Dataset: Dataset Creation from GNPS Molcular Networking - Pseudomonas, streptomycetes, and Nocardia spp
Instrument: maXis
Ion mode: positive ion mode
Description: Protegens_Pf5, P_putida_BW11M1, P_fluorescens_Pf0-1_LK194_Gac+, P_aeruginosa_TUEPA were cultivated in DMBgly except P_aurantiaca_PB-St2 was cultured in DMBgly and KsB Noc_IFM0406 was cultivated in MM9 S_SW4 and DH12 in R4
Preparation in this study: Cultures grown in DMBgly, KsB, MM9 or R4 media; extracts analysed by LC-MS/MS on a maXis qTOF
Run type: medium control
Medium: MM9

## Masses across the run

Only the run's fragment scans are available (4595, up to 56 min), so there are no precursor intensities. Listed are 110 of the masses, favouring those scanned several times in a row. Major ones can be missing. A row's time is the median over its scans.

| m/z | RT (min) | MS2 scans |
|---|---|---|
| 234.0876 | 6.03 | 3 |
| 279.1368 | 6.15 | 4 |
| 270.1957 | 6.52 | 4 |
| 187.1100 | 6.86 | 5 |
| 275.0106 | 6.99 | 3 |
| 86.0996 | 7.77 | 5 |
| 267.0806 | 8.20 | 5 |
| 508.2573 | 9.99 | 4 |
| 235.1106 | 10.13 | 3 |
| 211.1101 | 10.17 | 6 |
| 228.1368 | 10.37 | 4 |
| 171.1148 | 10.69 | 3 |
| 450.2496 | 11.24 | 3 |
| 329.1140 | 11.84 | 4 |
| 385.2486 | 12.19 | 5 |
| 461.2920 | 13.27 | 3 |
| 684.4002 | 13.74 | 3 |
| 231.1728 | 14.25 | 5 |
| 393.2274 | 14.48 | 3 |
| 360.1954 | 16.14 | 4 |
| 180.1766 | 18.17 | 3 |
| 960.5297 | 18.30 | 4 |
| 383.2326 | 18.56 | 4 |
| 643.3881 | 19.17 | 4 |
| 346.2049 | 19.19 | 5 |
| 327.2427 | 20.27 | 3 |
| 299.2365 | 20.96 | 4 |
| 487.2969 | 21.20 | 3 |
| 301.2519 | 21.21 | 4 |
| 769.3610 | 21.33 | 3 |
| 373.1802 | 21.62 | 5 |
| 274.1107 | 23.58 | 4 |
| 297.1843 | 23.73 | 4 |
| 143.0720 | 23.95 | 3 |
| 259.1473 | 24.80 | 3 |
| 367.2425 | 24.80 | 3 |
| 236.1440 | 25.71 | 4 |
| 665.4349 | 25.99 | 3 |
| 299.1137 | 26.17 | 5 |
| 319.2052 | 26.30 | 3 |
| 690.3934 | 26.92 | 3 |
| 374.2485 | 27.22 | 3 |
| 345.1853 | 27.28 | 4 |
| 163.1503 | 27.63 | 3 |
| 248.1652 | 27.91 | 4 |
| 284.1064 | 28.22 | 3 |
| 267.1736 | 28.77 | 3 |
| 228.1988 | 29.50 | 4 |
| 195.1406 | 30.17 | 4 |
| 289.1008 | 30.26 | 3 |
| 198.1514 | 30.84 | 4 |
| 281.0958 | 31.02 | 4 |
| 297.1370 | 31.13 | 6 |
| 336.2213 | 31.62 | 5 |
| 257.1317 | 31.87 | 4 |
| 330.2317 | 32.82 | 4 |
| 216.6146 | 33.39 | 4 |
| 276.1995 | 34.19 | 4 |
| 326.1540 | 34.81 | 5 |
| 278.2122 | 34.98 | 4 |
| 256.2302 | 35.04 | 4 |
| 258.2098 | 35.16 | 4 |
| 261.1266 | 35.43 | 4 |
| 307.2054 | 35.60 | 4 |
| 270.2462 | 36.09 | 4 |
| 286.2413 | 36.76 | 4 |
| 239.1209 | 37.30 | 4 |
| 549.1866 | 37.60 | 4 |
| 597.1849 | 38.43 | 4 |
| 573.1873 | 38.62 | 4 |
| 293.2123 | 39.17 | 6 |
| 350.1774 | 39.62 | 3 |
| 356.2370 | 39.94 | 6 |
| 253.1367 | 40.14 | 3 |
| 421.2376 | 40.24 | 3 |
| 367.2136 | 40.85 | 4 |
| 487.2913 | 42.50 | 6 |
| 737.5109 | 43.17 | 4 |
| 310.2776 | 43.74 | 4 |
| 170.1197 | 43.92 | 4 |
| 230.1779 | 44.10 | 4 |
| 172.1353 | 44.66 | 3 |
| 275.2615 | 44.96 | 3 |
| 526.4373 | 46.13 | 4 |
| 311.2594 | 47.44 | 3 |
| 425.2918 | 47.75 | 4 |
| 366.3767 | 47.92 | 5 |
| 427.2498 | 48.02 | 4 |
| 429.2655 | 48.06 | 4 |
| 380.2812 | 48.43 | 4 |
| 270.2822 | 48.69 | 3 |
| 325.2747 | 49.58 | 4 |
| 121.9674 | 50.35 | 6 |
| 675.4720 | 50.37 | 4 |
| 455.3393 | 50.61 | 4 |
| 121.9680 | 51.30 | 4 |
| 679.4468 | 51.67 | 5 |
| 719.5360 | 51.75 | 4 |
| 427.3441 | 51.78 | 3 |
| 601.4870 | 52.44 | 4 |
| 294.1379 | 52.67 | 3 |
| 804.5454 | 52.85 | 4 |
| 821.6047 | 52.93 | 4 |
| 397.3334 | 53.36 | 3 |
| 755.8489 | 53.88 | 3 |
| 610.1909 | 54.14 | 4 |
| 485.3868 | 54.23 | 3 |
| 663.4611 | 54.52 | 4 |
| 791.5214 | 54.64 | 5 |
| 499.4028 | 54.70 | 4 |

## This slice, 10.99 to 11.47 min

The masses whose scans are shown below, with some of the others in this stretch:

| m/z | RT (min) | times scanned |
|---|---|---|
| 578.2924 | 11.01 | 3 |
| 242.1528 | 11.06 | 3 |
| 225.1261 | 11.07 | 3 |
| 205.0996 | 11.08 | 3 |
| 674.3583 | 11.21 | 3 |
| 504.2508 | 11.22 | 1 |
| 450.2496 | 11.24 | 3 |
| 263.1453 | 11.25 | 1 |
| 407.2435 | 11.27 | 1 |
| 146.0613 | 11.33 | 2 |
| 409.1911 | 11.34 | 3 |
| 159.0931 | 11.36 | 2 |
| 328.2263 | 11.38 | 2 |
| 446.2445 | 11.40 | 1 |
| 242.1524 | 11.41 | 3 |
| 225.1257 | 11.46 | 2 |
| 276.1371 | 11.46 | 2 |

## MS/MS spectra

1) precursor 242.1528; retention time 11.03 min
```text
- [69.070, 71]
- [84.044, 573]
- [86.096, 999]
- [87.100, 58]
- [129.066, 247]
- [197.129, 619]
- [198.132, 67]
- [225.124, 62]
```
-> Tentatively CC(C)CC1NC(=O)C(CCC(N)=O)NC1=O or a related isomer (C11H19N3O3, [M+H]+). Confidence 0.63. Class: Carboxylic acids and derivatives.
Peaks:
m/z 69.070 C5H9+
m/z 84.044 C4H6NO+
m/z 86.096 C5H12N+
m/z 129.066 C5H9N2O2+
m/z 197.129 C10H17N2O2+ loss of CH3NO
m/z 225.124 C11H17N2O3+ loss of NH3

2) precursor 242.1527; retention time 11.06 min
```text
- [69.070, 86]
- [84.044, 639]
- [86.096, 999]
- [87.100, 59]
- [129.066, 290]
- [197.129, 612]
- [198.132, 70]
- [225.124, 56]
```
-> Tentatively CC(C)CC1NC(=O)C(CCC(N)=O)NC1=O or a related isomer (C11H19N3O3, [M+H]+). Confidence 0.63. Class: Carboxylic acids and derivatives.
Peaks:
m/z 69.070 C5H9+
m/z 84.044 C4H6NO+
m/z 86.096 C5H12N+
m/z 129.066 C5H9N2O2+
m/z 197.129 C10H17N2O2+ loss of CH3NO
m/z 225.124 C11H17N2O3+ loss of NH3

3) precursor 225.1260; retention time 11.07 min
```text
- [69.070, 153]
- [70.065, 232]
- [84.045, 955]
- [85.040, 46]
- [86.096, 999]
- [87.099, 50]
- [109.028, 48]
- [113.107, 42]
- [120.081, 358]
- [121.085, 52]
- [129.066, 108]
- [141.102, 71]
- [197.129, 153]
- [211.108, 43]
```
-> Appears at about the same time as scan 1, and together they fit one molecule, C11H19N3O3, as [M+H]+ there and [M+H-NH3]+ here. The ion is then C11H17N2O3+.
Peaks:
m/z 69.070 C5H9+
m/z 70.065 C4H8N+
m/z 84.045 C4H6NO+
m/z 85.040 C3H5N2O+
m/z 86.096 C5H12N+
m/z 109.028 C6H5O2+
m/z 113.107 C6H13N2+
m/z 120.081 C8H10N+
m/z 129.066 C5H9N2O2+ loss of C6H8O
m/z 141.102 C7H13N2O+ loss of C4H4O2
m/z 197.129 C10H17N2O2+ loss of CO
m/z 211.108 C10H15N2O3+ loss of CH2

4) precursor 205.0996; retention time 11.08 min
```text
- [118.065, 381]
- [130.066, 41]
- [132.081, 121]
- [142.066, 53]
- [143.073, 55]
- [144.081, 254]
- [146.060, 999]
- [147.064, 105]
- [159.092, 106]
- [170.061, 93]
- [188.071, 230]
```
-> Likely Tryptophan, NC(Cc1c[nH]c2ccccc12)C(=O)O (C11H12N2O2, [M+H]+). Confidence 0.70. Class: Indoles and derivatives.
Candidates for C11H12N2O2 [M+H]+, with the chance of each:
Tryptophan, NC(Cc1c[nH]c2ccccc12)C(=O)O (70%)
something else (30%)
Peaks:
m/z 118.065 C8H8N+ loss of C3H5NO2
m/z 130.066 C9H8N+ indolylmethyl (quinolinium)
m/z 132.081 C9H10N+ loss of C2H3NO2
m/z 142.066 C10H8N+ loss of CH5NO2
m/z 144.081 C10H10N+ loss of CH3NO2
m/z 146.060 C9H8NO+ loss of C2H5NO
m/z 159.092 C10H11N2+ tryptophan immonium
m/z 170.061 C11H8NO+ loss of H2O + NH3
m/z 188.071 C11H10NO2+ loss of NH3

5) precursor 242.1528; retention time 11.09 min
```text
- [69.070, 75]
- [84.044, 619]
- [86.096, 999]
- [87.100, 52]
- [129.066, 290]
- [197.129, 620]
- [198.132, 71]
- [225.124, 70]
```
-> Tentatively CC(C)CC1NC(=O)C(CCC(N)=O)NC1=O or a related isomer (C11H19N3O3, [M+H]+). Confidence 0.63.
Peaks:
m/z 69.070 C5H9+
m/z 84.044 C4H6NO+
m/z 86.096 C5H12N+
m/z 129.066 C5H9N2O2+
m/z 197.129 C10H17N2O2+ loss of CH3NO
m/z 225.124 C11H17N2O3+ loss of NH3

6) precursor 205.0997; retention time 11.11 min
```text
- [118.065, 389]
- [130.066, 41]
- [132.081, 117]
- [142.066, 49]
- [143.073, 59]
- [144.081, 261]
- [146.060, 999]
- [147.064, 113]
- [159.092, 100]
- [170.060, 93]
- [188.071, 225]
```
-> Likely Tryptophan, NC(Cc1c[nH]c2ccccc12)C(=O)O (C11H12N2O2, [M+H]+). Confidence 0.71. Class: Indoles and derivatives.
Candidates for C11H12N2O2 [M+H]+, with the chance of each:
Tryptophan, NC(Cc1c[nH]c2ccccc12)C(=O)O (71%)
something else (29%)
Peaks:
m/z 118.065 C8H8N+ loss of C3H5NO2
m/z 130.066 C9H8N+ indolylmethyl (quinolinium)
m/z 132.081 C9H10N+ loss of C2H3NO2
m/z 142.066 C10H8N+ loss of CH5NO2
m/z 144.081 C10H10N+ loss of CH3NO2
m/z 146.060 C9H8NO+ loss of C2H5NO
m/z 159.092 C10H11N2+ tryptophan immonium
m/z 170.060 C11H8NO+ loss of H2O + NH3
m/z 188.071 C11H10NO2+ loss of NH3

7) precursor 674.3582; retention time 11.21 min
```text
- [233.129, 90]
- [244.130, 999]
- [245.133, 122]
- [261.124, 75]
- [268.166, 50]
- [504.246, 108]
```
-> Ion C32H48N7O9+, likely [M+H]+ of C32H47N7O9; structure open. Confidence 0.97.
Candidates for C32H47N7O9 [M+H]+, with the chance of each:
CC(N)C(=O)NC(C(=O)N1CCCC1C(=O)NC(Cc1ccc(O)cc1)C(=O)N1CCCC1C(=O)NC(CCC(N)=O)C(=O)O)C(C)C (51%)
something else (49%)
Peaks:
m/z 233.129 C13H17N2O2+
m/z 244.130 C10H18N3O4+
m/z 261.124 C14H17N2O3+
m/z 268.166 C13H22N3O3+
m/z 504.246 C24H34N5O7+

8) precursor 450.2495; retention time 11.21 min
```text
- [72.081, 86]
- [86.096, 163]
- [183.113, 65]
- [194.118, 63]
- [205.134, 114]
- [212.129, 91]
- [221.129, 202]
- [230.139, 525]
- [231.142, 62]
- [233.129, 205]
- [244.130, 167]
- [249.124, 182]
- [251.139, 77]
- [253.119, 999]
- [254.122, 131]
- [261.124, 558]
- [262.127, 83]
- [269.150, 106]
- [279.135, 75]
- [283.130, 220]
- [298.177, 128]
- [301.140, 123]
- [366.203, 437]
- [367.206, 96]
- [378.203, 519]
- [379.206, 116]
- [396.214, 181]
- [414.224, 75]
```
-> Probably not a sample metabolite as such: magnesium adduct ion, MgC18H39N4O5Cl+. Confidence 0.74.

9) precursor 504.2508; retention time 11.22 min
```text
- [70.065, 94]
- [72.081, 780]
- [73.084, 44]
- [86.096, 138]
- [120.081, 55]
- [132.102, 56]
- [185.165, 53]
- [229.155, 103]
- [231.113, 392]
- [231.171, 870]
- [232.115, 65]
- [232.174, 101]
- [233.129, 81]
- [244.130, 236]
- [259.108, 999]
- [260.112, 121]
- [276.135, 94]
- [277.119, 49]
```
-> Tentative composition C24H34N5O7+. Confidence 0.59.
Peaks:
m/z 70.065 C4H8N+
m/z 72.081 C4H10N+
m/z 86.096 C5H12N+
m/z 120.081 C8H10N+
m/z 132.102 C6H14NO2+
m/z 185.165 C10H21N2O+
m/z 229.155 C11H21N2O3+
m/z 231.113 C13H15N2O2+
m/z 231.171 C11H23N2O3+
m/z 233.129 C13H17N2O2+
m/z 244.130 C10H18N3O4+
m/z 259.108 C14H15N2O3+
m/z 276.135 C14H18N3O3+
m/z 277.119 C14H17N2O4+

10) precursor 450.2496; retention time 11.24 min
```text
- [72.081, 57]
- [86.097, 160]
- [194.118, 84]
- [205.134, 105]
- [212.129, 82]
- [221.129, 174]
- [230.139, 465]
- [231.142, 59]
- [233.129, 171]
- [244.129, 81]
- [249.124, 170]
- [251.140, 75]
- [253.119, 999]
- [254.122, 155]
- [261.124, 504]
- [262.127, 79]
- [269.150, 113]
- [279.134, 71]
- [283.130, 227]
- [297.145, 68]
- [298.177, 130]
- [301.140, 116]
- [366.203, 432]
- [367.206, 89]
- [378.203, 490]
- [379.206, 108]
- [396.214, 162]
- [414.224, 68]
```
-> Probably not a sample metabolite as such: magnesium adduct ion, MgC18H39N4O5Cl+. Confidence 0.74.

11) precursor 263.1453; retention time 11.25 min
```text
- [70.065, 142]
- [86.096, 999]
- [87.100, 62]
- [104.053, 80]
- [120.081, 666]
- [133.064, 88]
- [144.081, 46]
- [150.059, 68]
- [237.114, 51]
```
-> Likely Leu-met, CSCCC(NC(=O)C(N)CC(C)C)C(=O)O or a close isomer (C11H22N2O3S, [M+H]+). Confidence 0.72.
Candidates for C11H22N2O3S [M+H]+, with the chance of each:
Leu-met, CSCCC(NC(=O)C(N)CC(C)C)C(=O)O (18%)
H-Ile-Met-OH, CCC(C)C(N)C(=O)NC(CCSC)C(=O)O (10%)
something else (72%)
Peaks:
m/z 70.065 C4H8N+
m/z 86.096 C5H12N+
m/z 104.053 C4H10NS+
m/z 120.081 C8H10N+
m/z 144.081 C10H10N+
m/z 150.059 C5H12NO2S+

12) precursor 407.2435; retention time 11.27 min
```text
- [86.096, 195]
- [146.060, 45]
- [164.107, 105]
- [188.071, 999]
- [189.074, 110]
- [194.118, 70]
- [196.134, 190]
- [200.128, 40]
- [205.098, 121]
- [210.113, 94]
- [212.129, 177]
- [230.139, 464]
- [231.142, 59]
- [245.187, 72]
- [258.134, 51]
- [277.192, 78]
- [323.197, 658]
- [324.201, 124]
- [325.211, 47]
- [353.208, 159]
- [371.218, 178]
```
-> Neutral losses: 2 H2O to 371.218, 3 H2O to 353.208. Small ions: 164.107 C10H14NO+, 86.096 C5H12N+. Often a marker: 86.096 (leucine or isoleucine immonium); isomers are possible.

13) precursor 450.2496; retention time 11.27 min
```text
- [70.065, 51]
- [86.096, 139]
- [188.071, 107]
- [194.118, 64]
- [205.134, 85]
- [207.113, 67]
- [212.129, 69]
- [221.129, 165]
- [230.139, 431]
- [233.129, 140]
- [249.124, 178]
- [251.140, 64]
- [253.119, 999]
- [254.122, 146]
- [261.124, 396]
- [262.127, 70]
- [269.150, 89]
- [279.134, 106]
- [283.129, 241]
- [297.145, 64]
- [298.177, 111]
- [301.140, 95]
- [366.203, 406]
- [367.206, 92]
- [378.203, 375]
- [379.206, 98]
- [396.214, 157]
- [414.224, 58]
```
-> Probably not a sample metabolite as such: magnesium adduct ion, MgC18H39N4O5Cl+. Confidence 0.74.

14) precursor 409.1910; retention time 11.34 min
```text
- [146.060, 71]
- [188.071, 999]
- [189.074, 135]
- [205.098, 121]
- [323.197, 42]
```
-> Ion formula C22H25N4O4+; adduct and structure open. Confidence 0.99. Class: Indoles and derivatives.
Peaks:
m/z 146.060 C9H8NO+
m/z 188.071 C11H10NO2+
m/z 205.098 C11H13N2O2+

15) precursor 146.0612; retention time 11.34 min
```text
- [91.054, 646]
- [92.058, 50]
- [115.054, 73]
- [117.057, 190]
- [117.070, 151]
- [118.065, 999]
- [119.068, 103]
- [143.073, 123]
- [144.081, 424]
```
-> Ion formula C9H8NO+; adduct and structure open. Confidence 1.00. Class: Indoles and derivatives.
Peaks:
m/z 91.054 C7H7+ loss of C2HNO
m/z 117.057 C8H7N+•
m/z 118.065 C8H8N+ loss of CO

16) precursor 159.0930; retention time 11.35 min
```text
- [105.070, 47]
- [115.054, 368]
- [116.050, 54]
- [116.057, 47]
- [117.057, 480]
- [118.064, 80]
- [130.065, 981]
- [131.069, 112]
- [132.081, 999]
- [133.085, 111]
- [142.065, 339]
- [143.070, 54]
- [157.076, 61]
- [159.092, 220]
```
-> Ion C10H11N2+, likely [M+H]+ of C10H10N2; structure open. Confidence 0.96.
Candidates for C10H10N2 [M+H]+, with the chance of each:
1,2,3,4-tetrahydropyrrolo[2,3-b]indole, c1ccc2c3c([nH]c2c1)NCC3 (29%)
4-(1H-pyridin-4-ylidene)-1H-pyridine, C1=CC(=C2C=CNC=C2)C=CN1 (7%)
3-(aziridin-2-yl)-1H-indole, c1ccc2c(C3CN3)c[nH]c2c1 (5%)
1,2,3,4-tetrahydropyrrolo[3,4-b]indole, c1ccc2c3c([nH]c2c1)CNC3 (5%)
2-(1H-indol-3-yl)ethanimine, N=CCc1c[nH]c2ccccc12 (4%)
something else (50%)
Peaks:
m/z 105.070 C8H9+ loss of C2H2N2
m/z 115.054 C9H7+ loss of CH4N2
m/z 116.050 C8H6N+ loss of C2H5N
m/z 117.057 C8H7N+•
m/z 118.064 C8H8N+ loss of C2H3N
m/z 130.065 C9H8N+ loss of CH3N
m/z 132.081 C9H10N+ loss of HCN
m/z 142.065 C10H8N+ loss of NH3
m/z 159.092 C10H11N2+ precursor

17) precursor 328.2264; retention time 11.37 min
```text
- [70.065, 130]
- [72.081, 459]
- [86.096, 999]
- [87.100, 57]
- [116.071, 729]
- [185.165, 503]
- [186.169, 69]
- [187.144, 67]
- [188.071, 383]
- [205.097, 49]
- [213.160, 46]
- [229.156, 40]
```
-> Ion C16H30N3O4+, likely [M+H]+ of C16H29N3O4; structure open. Confidence 0.97.
Candidates for C16H29N3O4 [M+H]+, with the chance of each:
Ile-Val-Pro, CCC(C)C(N)C(=O)NC(C(=O)N1CCCC1C(=O)O)C(C)C (10%)
Val-Ile-Pro, CCC(C)C(NC(=O)C(N)C(C)C)C(=O)N1CCCC1C(=O)O (8%)
Leu-Val-Pro, CC(C)CC(N)C(=O)NC(C(=O)N1CCCC1C(=O)O)C(C)C (6%)
Val-Leu-Pro, CC(C)CC(NC(=O)C(N)C(C)C)C(=O)N1CCCC1C(=O)O (4%)
something else (72%)
Peaks:
m/z 70.065 C4H8N+
m/z 72.081 C4H10N+
m/z 86.096 C5H12N+
m/z 116.071 C5H10NO2+
m/z 185.165 C10H21N2O+
m/z 187.144 C9H19N2O2+
m/z 213.160 C11H21N2O2+
m/z 229.156 C11H21N2O3+ loss of C5H9NO

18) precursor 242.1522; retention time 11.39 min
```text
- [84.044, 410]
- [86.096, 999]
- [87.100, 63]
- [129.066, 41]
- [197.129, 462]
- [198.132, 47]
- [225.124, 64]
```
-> Tentatively CC(C)CC1NC(=O)C(CCC(N)=O)NC1=O or a related isomer (C11H19N3O3, [M+H]+). Confidence 0.63. Class: Carboxylic acids and derivatives.
Peaks:
m/z 84.044 C4H6NO+
m/z 86.096 C5H12N+
m/z 129.066 C5H9N2O2+
m/z 197.129 C10H17N2O2+ loss of CH3NO
m/z 225.124 C11H17N2O3+ loss of NH3

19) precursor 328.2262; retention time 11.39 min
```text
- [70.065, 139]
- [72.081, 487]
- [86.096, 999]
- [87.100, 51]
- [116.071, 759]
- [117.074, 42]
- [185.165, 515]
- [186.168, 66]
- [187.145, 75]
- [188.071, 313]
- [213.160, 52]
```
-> Ion C16H30N3O4+, likely [M+H]+ of C16H29N3O4; structure open. Confidence 0.97. Class: Carboxylic acids and derivatives.
Candidates for C16H29N3O4 [M+H]+, with the chance of each:
Ile-Val-Pro, CCC(C)C(N)C(=O)NC(C(=O)N1CCCC1C(=O)O)C(C)C (10%)
Val-Ile-Pro, CCC(C)C(NC(=O)C(N)C(C)C)C(=O)N1CCCC1C(=O)O (8%)
Leu-Val-Pro, CC(C)CC(N)C(=O)NC(C(=O)N1CCCC1C(=O)O)C(C)C (6%)
Val-Leu-Pro, CC(C)CC(NC(=O)C(N)C(C)C)C(=O)N1CCCC1C(=O)O (4%)
something else (72%)
Peaks:
m/z 70.065 C4H8N+
m/z 72.081 C4H10N+
m/z 86.096 C5H12N+
m/z 116.071 C5H10NO2+
m/z 185.165 C10H21N2O+
m/z 187.145 C9H19N2O2+
m/z 213.160 C11H21N2O2+

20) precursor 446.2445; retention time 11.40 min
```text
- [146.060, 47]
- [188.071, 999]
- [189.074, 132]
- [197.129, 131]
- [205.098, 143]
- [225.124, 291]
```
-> Ion C22H32N5O5+, likely [M+H]+ of C22H31N5O5; structure open. Confidence 0.98.
Candidates for C22H31N5O5 [M+H]+, with the chance of each:
CC(C)CC(NC(=O)C(N)CCC(N)=O)C(=O)NC(Cc1c[nH]c2ccccc12)C(=O)O (25%)
CCC(C)C(NC(=O)C(N)CCC(N)=O)C(=O)NC(Cc1c[nH]c2ccccc12)C(=O)O (6%)
CC(C)CC(N)C(=O)NC(CCC(N)=O)C(=O)NC(Cc1c[nH]c2ccccc12)C(=O)O (5%)
something else (64%)
Peaks:
m/z 146.060 C9H8NO+
m/z 188.071 C11H10NO2+
m/z 197.129 C10H17N2O2+
m/z 205.098 C11H13N2O2+
m/z 225.124 C11H17N2O3+

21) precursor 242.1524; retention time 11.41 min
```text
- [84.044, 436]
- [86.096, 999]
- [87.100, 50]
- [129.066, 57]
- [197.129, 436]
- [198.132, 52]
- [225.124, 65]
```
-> Tentatively CC(C)CC1NC(=O)C(CCC(N)=O)NC1=O or a related isomer (C11H19N3O3, [M+H]+). Confidence 0.63. Class: Carboxylic acids and derivatives.
Peaks:
m/z 84.044 C4H6NO+
m/z 86.096 C5H12N+
m/z 129.066 C5H9N2O2+
m/z 197.129 C10H17N2O2+ loss of CH3NO
m/z 225.124 C11H17N2O3+ loss of NH3

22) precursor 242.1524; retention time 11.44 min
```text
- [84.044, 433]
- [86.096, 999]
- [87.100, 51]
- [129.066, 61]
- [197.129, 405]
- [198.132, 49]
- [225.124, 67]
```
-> Tentatively CC(C)CC1NC(=O)C(CCC(N)=O)NC1=O or a related isomer (C11H19N3O3, [M+H]+). Confidence 0.63. Class: Carboxylic acids and derivatives.
Peaks:
m/z 84.044 C4H6NO+
m/z 86.096 C5H12N+
m/z 129.066 C5H9N2O2+
m/z 197.129 C10H17N2O2+ loss of CH3NO
m/z 225.124 C11H17N2O3+ loss of NH3

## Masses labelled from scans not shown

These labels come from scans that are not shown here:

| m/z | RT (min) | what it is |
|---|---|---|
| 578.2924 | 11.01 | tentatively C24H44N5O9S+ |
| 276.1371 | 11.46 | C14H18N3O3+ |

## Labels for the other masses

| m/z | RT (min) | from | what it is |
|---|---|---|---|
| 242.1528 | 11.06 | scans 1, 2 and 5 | tentatively CC(C)CC1NC(=O)C(CCC(N)=O)NC1=O or an isomer, C11H19N3O3 [M+H]+ |
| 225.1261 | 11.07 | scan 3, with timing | probably [M+H-NH3]+ of the molecule that gives 242.1528 (tentatively CC(C)CC1NC(=O)C(CCC(N)=O)NC1=O or an isomer) |
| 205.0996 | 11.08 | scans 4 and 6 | likely Tryptophan, C11H12N2O2 [M+H]+ |
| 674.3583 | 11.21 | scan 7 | probably C32H47N7O9 [M+H]+ |
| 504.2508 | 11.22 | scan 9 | tentatively C24H34N5O7+ |
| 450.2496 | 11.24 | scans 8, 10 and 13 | probably a magnesium adduct ion |
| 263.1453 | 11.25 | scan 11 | likely Leu-met or an isomer, C11H22N2O3S [M+H]+ |
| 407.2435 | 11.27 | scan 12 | unknown |
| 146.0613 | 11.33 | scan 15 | C9H8NO+ |
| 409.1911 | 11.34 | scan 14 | C22H25N4O4+ |
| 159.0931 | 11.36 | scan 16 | probably C10H10N2 [M+H]+ |
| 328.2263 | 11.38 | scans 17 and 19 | probably C16H29N3O4 [M+H]+ |
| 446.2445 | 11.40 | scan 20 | probably C22H31N5O5 [M+H]+ |
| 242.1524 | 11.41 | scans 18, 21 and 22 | tentatively CC(C)CC1NC(=O)C(CCC(N)=O)NC1=O or an isomer, C11H19N3O3 [M+H]+ |
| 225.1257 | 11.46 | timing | probably [M+H-NH3]+ of the molecule that gives 242.1524 (tentatively CC(C)CC1NC(=O)C(CCC(N)=O)NC1=O or an isomer) |

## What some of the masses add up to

- At 11.06 min, 2 masses probably come from one molecule, tentatively CC(C)CC1NC(=O)C(CCC(N)=O)NC1=O or an isomer (C11H19N3O3): 242.1528 [M+H]+ and 225.1261 [M+H-NH3]+.
- At 11.41 min, 2 masses probably come from one molecule, tentatively CC(C)CC1NC(=O)C(CCC(N)=O)NC1=O or an isomer (C11H19N3O3): 242.1524 [M+H]+ and 225.1257 [M+H-NH3]+.